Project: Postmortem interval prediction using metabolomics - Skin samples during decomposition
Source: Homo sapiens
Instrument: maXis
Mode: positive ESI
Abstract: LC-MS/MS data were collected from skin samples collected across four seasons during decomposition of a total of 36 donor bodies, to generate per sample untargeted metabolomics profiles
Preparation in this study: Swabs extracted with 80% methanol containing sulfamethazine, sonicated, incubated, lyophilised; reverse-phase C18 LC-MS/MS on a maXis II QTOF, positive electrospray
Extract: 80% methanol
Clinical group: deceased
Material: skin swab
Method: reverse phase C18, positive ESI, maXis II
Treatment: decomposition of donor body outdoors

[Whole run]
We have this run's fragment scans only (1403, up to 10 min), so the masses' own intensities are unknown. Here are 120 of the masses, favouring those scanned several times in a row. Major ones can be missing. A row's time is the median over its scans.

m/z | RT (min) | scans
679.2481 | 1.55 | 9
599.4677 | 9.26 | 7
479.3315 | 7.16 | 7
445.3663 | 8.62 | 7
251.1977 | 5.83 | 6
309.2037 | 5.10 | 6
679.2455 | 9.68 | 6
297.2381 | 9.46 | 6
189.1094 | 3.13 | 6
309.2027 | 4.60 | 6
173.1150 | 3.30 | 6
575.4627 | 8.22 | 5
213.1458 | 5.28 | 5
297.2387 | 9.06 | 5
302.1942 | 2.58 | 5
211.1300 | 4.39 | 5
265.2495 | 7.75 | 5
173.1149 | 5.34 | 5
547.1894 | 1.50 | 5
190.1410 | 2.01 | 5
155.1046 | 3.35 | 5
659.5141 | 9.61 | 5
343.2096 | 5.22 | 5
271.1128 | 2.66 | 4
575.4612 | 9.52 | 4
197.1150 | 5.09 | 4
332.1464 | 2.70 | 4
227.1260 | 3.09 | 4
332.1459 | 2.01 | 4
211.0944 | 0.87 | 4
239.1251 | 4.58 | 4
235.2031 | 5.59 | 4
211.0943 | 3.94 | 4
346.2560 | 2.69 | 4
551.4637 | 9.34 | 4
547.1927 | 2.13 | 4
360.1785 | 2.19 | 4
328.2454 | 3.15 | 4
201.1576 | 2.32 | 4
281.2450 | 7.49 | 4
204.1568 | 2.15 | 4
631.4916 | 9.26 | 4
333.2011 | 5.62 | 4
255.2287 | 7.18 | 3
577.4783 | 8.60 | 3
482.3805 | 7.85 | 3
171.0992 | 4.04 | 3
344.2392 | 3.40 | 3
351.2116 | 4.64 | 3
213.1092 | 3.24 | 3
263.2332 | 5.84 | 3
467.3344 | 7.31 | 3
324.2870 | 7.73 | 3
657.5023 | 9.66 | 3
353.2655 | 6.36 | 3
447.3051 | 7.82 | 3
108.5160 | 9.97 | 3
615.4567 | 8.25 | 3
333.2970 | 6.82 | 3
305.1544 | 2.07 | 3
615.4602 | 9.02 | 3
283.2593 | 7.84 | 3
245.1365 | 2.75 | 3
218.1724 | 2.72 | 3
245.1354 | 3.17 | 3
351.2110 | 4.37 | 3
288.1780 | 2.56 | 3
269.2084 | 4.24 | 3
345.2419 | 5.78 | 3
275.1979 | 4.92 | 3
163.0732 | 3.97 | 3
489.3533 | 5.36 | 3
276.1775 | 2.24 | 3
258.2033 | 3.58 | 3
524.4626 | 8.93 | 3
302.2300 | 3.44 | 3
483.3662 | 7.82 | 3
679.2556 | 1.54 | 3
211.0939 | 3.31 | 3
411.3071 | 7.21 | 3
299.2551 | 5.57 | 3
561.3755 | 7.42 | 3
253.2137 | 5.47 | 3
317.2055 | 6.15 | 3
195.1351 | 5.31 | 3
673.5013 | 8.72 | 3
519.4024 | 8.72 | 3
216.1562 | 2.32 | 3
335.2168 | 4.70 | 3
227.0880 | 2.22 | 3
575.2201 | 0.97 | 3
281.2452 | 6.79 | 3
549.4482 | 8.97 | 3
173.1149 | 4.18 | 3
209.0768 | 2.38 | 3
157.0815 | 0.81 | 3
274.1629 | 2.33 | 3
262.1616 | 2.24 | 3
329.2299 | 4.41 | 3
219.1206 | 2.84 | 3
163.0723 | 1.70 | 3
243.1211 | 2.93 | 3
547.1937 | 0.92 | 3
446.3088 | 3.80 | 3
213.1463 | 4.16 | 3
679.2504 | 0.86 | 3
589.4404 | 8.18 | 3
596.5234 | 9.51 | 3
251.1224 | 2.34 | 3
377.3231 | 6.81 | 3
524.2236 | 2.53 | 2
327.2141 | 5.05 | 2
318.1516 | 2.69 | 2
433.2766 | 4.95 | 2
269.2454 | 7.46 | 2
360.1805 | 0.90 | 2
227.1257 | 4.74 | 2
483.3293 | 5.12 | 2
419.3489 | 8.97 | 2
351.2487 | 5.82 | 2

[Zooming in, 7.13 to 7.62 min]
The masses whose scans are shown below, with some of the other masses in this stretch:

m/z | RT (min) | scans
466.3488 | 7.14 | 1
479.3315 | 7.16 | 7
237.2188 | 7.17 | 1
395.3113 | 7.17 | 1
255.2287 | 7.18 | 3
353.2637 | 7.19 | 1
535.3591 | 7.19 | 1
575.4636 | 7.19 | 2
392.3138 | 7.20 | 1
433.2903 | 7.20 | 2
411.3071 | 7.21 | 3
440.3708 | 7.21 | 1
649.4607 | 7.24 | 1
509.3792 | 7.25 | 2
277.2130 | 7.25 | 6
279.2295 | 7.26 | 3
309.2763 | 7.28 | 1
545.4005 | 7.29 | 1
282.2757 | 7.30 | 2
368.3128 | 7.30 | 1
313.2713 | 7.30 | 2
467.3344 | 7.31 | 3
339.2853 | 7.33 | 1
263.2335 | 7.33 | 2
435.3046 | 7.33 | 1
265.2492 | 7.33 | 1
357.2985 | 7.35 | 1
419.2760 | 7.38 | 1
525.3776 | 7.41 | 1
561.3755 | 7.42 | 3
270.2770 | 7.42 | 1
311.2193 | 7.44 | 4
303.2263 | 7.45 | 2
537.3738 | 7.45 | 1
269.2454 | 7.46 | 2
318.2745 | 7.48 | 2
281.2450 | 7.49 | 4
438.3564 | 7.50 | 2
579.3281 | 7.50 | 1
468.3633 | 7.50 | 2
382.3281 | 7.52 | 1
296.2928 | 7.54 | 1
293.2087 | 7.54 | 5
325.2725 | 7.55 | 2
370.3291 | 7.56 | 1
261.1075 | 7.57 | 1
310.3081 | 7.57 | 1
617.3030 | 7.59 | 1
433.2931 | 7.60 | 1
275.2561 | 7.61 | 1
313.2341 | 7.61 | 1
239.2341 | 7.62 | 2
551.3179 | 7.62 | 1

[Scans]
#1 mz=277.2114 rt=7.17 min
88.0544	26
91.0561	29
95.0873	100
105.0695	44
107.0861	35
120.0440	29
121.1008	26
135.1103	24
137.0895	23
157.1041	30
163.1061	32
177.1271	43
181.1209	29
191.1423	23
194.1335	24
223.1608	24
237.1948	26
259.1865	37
Composition C16H30NaO2+; not identified further. This ion alone may not settle the call.

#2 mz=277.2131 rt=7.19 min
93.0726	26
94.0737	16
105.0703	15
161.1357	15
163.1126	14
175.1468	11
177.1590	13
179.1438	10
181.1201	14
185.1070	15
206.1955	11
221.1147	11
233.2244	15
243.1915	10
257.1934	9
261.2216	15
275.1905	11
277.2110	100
Neutral losses: CO2 to 233.2244.

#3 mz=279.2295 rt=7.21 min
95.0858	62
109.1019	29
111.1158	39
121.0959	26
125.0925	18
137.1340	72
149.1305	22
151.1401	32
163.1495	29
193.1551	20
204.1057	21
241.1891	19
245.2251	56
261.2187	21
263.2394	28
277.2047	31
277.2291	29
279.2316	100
A weak lead: FA 18:2;O, C18H32O3, [M+H-H2O]+.

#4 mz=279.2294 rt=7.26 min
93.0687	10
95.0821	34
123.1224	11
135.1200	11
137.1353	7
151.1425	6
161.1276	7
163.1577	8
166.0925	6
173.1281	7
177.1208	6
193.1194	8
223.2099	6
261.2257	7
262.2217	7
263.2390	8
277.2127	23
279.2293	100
Composition C18H31O2+; not identified further. A better scan would help confirm this.

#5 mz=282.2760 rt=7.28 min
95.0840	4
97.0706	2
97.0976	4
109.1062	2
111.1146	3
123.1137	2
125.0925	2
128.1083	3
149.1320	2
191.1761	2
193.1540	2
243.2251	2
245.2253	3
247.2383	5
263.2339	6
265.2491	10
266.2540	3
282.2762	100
Composition C18H36NO+; not identified further. A better scan would help confirm this.

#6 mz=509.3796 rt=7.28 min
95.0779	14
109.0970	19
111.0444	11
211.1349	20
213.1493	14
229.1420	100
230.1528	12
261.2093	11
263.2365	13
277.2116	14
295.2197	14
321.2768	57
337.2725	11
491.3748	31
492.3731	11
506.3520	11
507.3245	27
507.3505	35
Ion C30H53O6+, likely [M+H]+ of C30H52O6; structure open. A better scan would help confirm this. Estimated probability 0.86.
Assigned peaks: 111.0444: C6H7O2+; 211.1349: C12H19O3+; 213.1493: C12H21O3+; 229.1420: C12H21O4+; 263.2365: C18H31O+; 321.2768: C21H37O2+ loss of C9H16O4; 337.2725: C21H37O3+ loss of C9H16O3; 491.3748: C30H51O5+ loss of H2O

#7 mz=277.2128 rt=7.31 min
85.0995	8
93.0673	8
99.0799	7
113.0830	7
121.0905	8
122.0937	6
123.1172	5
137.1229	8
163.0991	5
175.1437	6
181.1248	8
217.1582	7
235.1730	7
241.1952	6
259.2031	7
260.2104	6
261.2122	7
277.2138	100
Tentative composition C18H29O2+. A better scan would help confirm this.

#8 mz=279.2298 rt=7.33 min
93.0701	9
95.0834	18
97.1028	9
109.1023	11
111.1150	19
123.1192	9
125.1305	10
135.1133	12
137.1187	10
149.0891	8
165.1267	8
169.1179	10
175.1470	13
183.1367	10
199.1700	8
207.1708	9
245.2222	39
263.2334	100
Low-mass fragments fit 97.1028 C7H13+.

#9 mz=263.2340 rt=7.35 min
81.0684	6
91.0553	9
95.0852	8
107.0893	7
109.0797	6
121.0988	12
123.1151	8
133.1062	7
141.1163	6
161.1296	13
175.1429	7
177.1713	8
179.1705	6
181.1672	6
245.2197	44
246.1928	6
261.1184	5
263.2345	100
Composition C18H31O+; not identified further. A better scan would help confirm this.

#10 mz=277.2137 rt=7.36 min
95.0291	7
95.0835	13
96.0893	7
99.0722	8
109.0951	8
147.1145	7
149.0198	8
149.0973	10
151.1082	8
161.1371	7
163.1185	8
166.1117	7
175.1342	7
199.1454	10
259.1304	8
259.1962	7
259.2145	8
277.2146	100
Tentative composition C18H29O2+. A better scan would help confirm this.

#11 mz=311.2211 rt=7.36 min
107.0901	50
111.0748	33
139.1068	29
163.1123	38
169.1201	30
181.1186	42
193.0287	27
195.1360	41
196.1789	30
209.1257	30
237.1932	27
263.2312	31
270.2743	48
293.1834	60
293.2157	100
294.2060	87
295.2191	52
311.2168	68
No annotation.

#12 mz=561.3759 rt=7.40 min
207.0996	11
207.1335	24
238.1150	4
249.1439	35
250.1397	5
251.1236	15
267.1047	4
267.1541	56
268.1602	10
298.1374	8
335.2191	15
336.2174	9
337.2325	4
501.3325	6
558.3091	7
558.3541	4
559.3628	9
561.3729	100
Tentative composition C31H54NaO7+. Estimated probability 0.53.
Assigned peaks: 207.1335: C11H20NaO2+; 249.1439: C13H22NaO3+; 251.1236: C12H20NaO4+; 267.1541: C13H24NaO4+; 337.2325: C18H34NaO4+; 561.3729: C31H54NaO7+ (precursor)

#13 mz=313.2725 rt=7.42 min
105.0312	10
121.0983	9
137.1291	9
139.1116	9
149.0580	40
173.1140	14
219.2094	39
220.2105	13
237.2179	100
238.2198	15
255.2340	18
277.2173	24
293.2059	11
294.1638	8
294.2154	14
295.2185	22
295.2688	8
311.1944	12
Tentative composition C19H37O3+. A better scan would help confirm this. Much of the strong signal is not assigned to this ion.

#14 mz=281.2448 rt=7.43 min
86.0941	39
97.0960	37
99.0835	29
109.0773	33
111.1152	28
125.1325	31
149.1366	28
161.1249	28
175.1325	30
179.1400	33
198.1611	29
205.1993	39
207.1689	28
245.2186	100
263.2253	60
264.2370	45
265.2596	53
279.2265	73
Tentative composition C18H33O2+. A better scan would help confirm this. Much of the strong signal is not assigned to this ion.

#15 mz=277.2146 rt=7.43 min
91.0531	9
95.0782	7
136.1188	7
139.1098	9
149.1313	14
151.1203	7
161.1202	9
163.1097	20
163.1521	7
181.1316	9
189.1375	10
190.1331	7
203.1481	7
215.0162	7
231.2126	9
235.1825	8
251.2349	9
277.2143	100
Tentative composition C18H29O2+. A better scan would help confirm this.

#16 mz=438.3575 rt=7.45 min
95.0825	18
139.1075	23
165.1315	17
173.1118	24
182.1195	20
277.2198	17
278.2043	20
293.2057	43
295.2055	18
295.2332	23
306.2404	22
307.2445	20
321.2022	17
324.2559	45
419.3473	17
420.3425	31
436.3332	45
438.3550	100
Tentative composition C26H48NO4+. Much of the strong signal is not assigned to this ion.

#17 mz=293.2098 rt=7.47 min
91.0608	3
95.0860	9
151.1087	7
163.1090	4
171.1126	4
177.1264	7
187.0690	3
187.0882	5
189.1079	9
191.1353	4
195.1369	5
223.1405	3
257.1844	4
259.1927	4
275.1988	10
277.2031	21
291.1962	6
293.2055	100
Neutral losses: H2O to 275.1988. Low-mass fragments fit 95.0860 C7H11+.

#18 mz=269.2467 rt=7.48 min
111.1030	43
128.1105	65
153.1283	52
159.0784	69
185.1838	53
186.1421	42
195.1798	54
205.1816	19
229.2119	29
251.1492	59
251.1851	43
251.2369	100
A weak lead: FA 17:1, C17H32O2, [M+H]+. Much of the strong signal is not assigned to this ion.

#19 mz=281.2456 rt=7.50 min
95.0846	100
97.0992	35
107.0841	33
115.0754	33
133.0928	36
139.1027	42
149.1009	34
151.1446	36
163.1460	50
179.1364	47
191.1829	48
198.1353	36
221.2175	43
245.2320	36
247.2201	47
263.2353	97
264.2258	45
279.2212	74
Tentative composition C18H33O2+. Much of the strong signal is not assigned to this ion.

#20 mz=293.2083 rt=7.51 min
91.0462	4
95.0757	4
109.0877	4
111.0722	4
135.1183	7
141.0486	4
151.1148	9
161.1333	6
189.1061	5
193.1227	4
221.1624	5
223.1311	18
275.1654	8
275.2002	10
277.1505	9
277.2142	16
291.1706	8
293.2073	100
Neutral losses: H2O to 275.2002. Formula candidates: C18H29O3+ 0.65. Under C18H29O3+: fragment formulas: 275.2002 C18H27O2+, 223.1311 C13H19O3+, 193.1227 C12H17O2+, 161.1333 C12H17+, 135.1183 C10H15+.

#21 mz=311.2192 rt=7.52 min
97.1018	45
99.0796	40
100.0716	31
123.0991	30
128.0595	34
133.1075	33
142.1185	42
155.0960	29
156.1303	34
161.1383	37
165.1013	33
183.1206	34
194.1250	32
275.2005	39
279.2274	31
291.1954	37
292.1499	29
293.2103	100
Neutral losses: H2O to 293.2103, 2 H2O to 275.2005. Low-mass fragments fit 97.1018 C7H13+.

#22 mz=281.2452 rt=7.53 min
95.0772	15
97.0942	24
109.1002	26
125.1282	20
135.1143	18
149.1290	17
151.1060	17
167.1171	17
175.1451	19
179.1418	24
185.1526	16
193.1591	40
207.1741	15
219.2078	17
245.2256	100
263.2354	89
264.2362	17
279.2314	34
Tentative composition C18H33O2+.

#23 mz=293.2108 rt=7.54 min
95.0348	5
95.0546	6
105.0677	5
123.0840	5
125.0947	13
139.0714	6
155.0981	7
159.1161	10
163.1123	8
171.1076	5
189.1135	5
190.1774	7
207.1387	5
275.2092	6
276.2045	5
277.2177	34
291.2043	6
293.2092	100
Tentative composition C18H29O3+.

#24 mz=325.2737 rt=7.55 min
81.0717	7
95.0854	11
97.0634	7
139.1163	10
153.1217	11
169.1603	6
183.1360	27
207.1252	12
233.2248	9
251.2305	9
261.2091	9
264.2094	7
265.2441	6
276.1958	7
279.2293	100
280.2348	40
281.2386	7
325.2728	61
Tentative composition C20H37O3+. A better scan would help confirm this. Estimated probability 0.78.
Assigned peaks: 95.0854: C7H11+; 97.0634: C6H9O+; 169.1603: C11H21O+ loss of C9H16O2; 183.1360: C11H19O2+ loss of C9H18O; 233.2248: C17H29+ loss of C3H8O3; 279.2293: C18H31O2+ loss of C2H6O; 325.2728: C20H37O3+ (precursor)

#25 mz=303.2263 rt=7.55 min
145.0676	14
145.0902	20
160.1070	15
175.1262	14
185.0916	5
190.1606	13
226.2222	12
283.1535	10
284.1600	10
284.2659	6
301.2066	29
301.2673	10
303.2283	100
Tentative composition C18H32NaO2+. This ion alone may not settle the call. Much of the strong signal is not assigned to this ion.

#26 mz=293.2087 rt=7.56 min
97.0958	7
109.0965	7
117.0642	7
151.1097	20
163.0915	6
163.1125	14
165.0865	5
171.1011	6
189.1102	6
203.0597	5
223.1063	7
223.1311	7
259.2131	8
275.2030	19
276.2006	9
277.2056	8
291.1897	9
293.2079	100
Tentative composition C18H29O3+. A better scan would help confirm this.

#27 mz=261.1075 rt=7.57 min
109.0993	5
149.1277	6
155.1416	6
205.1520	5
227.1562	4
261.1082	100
Composition C13H18NaO4+; not identified further. This ion alone may not settle the call.

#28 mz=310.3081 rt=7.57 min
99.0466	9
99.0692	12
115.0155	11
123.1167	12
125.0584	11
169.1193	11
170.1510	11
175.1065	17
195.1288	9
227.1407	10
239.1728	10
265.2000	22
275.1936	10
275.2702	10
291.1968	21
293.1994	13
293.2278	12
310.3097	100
Neutral losses: H2O + NH3 to 275.2702.

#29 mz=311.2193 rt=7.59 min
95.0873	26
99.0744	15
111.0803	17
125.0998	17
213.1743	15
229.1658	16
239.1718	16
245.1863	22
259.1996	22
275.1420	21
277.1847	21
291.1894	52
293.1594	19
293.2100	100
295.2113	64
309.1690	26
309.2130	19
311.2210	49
Tentative composition C18H31O4+. A better scan would help confirm this. Much of the strong signal is not assigned to this ion.

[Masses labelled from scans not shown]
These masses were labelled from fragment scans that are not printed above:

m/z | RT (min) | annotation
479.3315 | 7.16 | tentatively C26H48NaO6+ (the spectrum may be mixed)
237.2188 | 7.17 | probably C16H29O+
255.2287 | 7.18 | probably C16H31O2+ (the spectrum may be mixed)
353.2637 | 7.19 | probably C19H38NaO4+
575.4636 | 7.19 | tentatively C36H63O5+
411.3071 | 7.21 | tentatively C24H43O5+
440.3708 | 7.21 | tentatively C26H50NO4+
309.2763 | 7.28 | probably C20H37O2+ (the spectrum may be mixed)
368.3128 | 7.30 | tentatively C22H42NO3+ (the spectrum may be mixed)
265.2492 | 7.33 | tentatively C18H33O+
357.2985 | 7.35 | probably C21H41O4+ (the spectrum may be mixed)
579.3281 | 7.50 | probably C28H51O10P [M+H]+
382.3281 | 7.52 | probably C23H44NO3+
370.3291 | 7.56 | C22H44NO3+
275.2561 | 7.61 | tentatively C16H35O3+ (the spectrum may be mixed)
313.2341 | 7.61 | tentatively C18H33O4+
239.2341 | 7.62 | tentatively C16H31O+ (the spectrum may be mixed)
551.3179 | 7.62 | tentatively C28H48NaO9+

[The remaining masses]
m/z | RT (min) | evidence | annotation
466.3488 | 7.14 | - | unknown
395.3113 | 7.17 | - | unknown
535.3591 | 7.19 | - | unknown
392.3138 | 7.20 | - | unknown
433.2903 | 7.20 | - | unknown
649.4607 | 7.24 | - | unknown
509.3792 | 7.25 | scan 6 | probably C30H52O6 [M+H]+
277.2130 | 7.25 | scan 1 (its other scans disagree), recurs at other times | probably C16H30NaO2+ (perhaps background, or a peak's tail)
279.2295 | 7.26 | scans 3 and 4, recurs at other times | tentatively FA 18:2;O, C18H32O3 [M+H-H2O]+ (perhaps background, or a peak's tail)
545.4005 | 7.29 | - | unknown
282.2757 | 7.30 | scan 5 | probably C18H36NO+
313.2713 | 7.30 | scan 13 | tentatively C19H37O3+ (the spectrum may be mixed)
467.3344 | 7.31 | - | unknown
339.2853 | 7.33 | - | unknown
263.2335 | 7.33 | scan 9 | probably C18H31O+
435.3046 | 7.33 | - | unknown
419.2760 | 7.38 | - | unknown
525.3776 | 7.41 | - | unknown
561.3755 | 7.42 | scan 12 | tentatively C31H54NaO7+
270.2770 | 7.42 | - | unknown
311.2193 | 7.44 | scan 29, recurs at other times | tentatively C18H31O4+ (the spectrum may be mixed) (perhaps background, or a peak's tail)
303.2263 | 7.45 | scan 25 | tentatively C18H32NaO2+ (the spectrum may be mixed)
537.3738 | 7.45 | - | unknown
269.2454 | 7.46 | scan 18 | tentatively FA 17:1, C17H32O2 [M+H]+ (the spectrum may be mixed)
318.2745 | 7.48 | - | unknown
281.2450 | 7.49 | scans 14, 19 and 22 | tentatively C18H33O2+ (the spectrum may be mixed)
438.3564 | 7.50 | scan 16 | tentatively C26H48NO4+ (the spectrum may be mixed)
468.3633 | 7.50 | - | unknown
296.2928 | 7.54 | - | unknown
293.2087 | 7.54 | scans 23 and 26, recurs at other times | tentatively C18H29O3+ (perhaps background, or a peak's tail)
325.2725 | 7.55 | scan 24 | tentatively C20H37O3+
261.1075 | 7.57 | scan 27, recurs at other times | probably C13H18NaO4+ (perhaps background, or a peak's tail)
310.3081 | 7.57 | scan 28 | unknown
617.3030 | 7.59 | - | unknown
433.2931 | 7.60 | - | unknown